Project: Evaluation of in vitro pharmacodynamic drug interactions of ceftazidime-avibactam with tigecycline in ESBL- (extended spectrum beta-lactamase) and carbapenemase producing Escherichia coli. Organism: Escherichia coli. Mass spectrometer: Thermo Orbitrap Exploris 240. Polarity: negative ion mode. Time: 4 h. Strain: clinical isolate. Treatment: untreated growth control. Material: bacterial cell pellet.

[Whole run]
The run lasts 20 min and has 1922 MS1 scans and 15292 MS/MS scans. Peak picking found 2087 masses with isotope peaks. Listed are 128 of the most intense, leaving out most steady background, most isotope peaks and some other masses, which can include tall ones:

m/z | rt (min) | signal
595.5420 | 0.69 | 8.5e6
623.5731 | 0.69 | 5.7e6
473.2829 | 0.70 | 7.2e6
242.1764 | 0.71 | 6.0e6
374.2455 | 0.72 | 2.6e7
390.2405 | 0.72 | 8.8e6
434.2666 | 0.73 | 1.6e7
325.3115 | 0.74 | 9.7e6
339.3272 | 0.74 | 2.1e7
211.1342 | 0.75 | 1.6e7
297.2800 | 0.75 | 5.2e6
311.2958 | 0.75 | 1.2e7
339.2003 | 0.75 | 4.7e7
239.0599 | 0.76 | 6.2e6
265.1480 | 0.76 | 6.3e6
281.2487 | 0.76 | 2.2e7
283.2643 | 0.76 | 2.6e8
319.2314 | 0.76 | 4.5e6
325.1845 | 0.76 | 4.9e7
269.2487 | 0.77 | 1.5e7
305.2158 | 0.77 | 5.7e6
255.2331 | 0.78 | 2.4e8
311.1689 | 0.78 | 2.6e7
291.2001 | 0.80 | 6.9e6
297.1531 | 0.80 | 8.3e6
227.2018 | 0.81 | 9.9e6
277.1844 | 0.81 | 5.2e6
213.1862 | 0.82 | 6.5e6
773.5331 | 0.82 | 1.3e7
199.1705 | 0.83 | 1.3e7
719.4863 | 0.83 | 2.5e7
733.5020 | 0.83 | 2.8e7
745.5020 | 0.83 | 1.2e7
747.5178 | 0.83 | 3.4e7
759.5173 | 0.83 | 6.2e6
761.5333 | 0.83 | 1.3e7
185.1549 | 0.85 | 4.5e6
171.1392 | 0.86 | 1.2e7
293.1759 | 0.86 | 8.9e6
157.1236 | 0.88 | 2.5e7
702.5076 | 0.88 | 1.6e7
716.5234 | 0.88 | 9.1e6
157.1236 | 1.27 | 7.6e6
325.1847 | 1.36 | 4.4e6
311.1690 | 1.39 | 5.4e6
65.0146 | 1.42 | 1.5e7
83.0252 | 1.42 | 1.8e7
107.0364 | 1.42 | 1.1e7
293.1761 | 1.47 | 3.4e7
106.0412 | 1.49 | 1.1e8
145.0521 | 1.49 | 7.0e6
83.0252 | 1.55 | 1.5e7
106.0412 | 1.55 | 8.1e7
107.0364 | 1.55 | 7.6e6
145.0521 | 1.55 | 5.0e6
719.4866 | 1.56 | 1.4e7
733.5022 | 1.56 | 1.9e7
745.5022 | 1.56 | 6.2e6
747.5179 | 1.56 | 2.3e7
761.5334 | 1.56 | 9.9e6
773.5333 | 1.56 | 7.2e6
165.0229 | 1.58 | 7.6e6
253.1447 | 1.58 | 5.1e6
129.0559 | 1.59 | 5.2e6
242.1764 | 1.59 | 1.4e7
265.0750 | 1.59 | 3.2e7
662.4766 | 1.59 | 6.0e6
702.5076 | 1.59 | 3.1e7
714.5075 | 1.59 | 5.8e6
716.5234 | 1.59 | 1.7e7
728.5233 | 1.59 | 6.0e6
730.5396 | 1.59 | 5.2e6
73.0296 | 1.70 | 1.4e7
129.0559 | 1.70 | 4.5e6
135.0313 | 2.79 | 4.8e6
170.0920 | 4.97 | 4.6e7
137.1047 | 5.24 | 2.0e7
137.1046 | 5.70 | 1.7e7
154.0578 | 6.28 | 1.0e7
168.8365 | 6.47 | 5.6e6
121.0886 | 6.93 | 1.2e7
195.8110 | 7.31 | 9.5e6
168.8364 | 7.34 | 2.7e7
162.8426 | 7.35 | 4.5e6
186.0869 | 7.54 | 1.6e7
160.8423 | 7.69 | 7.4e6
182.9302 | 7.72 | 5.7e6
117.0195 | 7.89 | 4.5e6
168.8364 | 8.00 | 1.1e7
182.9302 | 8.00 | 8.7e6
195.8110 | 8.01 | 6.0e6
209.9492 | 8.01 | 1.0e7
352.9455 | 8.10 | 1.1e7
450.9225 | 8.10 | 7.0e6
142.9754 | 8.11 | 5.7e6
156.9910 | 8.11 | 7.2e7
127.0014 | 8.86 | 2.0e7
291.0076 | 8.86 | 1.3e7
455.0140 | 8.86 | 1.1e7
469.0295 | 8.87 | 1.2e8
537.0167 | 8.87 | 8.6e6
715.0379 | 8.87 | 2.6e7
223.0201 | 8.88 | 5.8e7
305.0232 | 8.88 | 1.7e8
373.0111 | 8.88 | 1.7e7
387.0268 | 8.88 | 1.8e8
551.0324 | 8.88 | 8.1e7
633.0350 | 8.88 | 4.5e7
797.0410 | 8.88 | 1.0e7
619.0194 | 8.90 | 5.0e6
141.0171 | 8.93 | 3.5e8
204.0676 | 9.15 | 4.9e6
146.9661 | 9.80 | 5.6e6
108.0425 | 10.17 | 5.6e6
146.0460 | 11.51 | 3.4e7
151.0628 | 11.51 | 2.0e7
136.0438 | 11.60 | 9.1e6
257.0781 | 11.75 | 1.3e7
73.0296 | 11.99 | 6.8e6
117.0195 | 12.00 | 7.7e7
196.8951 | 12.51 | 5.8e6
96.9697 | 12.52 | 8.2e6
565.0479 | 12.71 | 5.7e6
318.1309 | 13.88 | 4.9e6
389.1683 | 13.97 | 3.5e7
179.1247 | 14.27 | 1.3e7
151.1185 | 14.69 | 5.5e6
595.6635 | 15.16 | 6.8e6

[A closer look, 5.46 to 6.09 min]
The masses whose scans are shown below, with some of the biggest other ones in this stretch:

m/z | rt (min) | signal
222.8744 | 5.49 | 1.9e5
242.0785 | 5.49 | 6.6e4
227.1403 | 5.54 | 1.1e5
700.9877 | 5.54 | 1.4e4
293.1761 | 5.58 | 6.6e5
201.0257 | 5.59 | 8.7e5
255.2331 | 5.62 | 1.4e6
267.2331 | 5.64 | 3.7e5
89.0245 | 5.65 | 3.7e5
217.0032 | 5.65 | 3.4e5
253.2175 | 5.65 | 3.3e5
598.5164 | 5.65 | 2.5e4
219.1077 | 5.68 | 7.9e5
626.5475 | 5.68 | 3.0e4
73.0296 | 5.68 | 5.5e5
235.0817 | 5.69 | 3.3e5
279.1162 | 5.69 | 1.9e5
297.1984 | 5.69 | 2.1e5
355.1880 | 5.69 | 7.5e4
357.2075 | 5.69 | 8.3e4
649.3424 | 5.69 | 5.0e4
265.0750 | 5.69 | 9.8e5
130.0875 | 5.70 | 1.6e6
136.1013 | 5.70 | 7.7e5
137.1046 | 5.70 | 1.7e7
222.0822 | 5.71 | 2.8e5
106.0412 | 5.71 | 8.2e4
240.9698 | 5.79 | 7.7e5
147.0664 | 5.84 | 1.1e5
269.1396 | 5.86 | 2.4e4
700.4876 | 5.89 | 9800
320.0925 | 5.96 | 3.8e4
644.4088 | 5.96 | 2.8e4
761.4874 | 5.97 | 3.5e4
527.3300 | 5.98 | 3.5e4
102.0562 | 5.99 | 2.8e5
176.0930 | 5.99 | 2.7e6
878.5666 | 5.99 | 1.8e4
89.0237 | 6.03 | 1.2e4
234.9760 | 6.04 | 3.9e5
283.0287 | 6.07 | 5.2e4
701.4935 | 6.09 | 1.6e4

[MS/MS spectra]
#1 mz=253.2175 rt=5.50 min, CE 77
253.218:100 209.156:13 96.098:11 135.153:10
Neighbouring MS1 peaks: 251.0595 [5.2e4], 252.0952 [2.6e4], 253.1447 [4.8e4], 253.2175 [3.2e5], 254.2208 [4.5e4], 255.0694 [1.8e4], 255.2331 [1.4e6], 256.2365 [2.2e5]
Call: Likely formula C16H30O2 ([M-H]-, ion C16H29O2-).

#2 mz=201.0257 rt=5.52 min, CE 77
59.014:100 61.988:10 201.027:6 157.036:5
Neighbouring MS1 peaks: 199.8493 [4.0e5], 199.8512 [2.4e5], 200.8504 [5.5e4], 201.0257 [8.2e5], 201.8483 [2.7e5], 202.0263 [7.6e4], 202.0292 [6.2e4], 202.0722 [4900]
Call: Candidate ion formulas, none certain: C5H13O4S2- 0.13. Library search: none.

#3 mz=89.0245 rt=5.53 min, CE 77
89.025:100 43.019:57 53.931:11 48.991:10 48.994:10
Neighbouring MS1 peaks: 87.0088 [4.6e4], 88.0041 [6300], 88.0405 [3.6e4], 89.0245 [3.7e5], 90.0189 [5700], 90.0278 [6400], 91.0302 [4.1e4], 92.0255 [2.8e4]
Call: The ion is C3H5O3-.
Peak assignments:
43.019: C2H3O- (loss of CH2O2)
89.025: C3H5O3- (precursor)

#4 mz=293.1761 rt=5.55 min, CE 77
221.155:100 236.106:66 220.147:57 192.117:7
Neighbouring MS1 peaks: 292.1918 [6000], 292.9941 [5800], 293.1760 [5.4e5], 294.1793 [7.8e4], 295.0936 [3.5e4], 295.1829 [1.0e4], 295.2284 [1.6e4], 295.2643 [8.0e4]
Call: Likely formula C17H26O4 ([M-H]-, ion C17H25O4-).
Possible structures for C17H26O4 [M-H]- (probability):
CC(C)(C)C1=CC(O)(CCC(=O)O)C=C(C(C)(C)C)C1=O (36%)
CCOC(=O)C1=CC(O)(C(C)(C)C)C(=O)C(C(C)(C)C)=C1 (4%)
(3,5-ditert-butyl-4-hydroxyphenyl) 3-hydroxypropanoate, CC(C)(C)c1cc(OC(=O)CCO)cc(C(C)(C)C)c1O (4%)
other (56%)
Peak assignments:
220.147: C14H20O2-•
221.155: C14H21O2- (loss of C3H4O2)
236.106: C13H16O4-•

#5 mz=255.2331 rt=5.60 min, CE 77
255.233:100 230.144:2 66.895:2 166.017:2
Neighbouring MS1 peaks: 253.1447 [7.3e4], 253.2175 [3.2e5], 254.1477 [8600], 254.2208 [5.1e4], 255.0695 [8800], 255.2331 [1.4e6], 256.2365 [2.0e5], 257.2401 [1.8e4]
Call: The ion is C16H31O2-.

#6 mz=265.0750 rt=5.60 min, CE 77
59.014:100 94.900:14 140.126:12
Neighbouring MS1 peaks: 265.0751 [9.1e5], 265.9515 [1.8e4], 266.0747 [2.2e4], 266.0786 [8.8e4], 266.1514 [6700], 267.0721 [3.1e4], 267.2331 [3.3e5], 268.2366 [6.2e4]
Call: Ion formula probably C10H17O6S-.
Peak assignments:
59.014: C2H3O2-

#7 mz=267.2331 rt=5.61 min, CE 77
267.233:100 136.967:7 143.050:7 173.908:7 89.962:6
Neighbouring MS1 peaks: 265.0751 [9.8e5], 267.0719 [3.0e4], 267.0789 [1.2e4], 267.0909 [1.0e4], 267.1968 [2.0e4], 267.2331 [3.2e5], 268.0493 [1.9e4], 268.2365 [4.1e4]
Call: Ion formula probably C17H31O2-.

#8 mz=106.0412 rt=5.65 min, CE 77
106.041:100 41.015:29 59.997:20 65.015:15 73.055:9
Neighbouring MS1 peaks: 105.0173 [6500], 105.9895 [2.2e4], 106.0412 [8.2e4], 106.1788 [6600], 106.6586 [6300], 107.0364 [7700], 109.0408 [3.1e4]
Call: Likely formula C5H5N3 ([M-H]-, ion C5H4N3-).
Peak assignments:
65.015: C3HN2- (loss of C2H3N)
106.041: C5H4N3- (precursor)

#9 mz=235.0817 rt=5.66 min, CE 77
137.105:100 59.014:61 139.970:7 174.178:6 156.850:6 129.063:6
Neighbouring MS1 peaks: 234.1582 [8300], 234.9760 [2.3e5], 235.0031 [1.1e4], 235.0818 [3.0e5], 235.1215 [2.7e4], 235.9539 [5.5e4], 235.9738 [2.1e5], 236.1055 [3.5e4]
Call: Precursor loses H3PO4 to 137.105. No formula scored well. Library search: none.

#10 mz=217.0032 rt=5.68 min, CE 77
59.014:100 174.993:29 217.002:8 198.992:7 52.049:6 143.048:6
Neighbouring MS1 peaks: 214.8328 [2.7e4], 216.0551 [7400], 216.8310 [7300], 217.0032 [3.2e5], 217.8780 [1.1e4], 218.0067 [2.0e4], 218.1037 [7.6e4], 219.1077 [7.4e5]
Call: Precursor loses C2H2O to 174.993. Candidate ion formulas, none certain: C4H11O6P2- 0.43; C5H5N4O4S- 0.10. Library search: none.

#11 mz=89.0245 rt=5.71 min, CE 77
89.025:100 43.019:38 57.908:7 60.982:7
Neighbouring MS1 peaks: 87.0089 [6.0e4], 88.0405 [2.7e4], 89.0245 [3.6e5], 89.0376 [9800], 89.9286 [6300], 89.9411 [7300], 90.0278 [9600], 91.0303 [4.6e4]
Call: The ion is C3H5O3-.
Peak assignments:
43.019: C2H3O- (loss of CH2O2)
89.025: C3H5O3- (precursor)

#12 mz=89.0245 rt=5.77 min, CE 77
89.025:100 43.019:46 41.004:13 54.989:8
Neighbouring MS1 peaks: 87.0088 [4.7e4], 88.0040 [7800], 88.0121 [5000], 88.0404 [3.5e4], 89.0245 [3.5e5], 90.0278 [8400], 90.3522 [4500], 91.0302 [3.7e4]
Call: The ion is C3H5O3-.
Peak assignments:
41.004: C2HO- (loss of CH4O2)
43.019: C2H3O- (loss of CH2O2)
89.025: C3H5O3- (precursor)

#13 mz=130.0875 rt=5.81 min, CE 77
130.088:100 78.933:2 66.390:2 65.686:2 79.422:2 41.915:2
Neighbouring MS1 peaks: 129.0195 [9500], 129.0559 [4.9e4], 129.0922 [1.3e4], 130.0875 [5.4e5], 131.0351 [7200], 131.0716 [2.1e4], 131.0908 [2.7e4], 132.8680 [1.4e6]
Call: The ion is C6H12NO2-. A better scan would help confirm this.

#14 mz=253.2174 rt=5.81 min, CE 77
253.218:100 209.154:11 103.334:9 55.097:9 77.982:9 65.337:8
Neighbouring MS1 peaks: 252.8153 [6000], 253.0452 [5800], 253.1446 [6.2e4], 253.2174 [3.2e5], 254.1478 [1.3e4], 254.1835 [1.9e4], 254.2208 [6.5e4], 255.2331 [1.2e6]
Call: The ion is C16H29O2-. A better scan would help confirm this.

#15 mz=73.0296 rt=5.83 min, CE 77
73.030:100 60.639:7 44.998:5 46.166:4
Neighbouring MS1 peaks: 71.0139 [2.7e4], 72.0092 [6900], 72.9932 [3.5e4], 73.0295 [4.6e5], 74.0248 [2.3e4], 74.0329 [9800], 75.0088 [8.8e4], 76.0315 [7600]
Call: The ion is C3H5O2-. A better scan would help confirm this.

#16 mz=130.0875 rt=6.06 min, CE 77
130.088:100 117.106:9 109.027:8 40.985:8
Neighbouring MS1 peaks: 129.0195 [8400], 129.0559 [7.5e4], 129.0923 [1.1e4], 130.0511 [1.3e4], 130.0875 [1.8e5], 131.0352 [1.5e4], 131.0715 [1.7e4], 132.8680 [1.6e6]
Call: The ion is C6H12NO2-.

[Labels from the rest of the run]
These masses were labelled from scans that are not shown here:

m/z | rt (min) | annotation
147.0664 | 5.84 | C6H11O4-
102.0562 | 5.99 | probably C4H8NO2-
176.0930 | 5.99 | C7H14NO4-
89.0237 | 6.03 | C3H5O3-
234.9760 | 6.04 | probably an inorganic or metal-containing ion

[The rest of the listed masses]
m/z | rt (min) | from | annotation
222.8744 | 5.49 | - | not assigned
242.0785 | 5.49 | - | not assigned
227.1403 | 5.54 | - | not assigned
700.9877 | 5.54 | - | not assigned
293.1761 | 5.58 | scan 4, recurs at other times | probably C17H26O4 [M-H]- (perhaps background, or a peak's tail)
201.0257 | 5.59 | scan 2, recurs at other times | not assigned (perhaps background, or a peak's tail)
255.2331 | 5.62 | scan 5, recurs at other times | probably C16H31O2- (perhaps background, or a peak's tail)
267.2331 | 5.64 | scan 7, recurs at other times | tentatively C17H31O2- (perhaps background, or a peak's tail)
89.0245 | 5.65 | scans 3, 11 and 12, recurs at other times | C3H5O3- (perhaps background, or a peak's tail)
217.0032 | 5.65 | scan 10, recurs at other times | not assigned (perhaps background, or a peak's tail)
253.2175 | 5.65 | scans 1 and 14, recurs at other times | probably C16H30O2 [M-H]- (perhaps background, or a peak's tail)
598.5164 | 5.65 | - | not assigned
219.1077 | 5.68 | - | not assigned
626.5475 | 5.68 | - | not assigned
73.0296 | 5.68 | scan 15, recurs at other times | probably C3H5O2- (perhaps background, or a peak's tail)
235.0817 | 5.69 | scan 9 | not assigned
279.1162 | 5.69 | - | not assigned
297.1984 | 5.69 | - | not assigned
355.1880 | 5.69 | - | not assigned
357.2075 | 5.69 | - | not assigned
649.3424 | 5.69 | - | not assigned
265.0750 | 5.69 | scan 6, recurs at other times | tentatively C10H17O6S- (perhaps background, or a peak's tail)
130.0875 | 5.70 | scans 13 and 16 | probably C6H12NO2-
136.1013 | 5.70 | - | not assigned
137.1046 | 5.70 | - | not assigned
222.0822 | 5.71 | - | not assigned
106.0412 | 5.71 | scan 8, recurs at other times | probably C5H5N3 [M-H]- (perhaps background, or a peak's tail)
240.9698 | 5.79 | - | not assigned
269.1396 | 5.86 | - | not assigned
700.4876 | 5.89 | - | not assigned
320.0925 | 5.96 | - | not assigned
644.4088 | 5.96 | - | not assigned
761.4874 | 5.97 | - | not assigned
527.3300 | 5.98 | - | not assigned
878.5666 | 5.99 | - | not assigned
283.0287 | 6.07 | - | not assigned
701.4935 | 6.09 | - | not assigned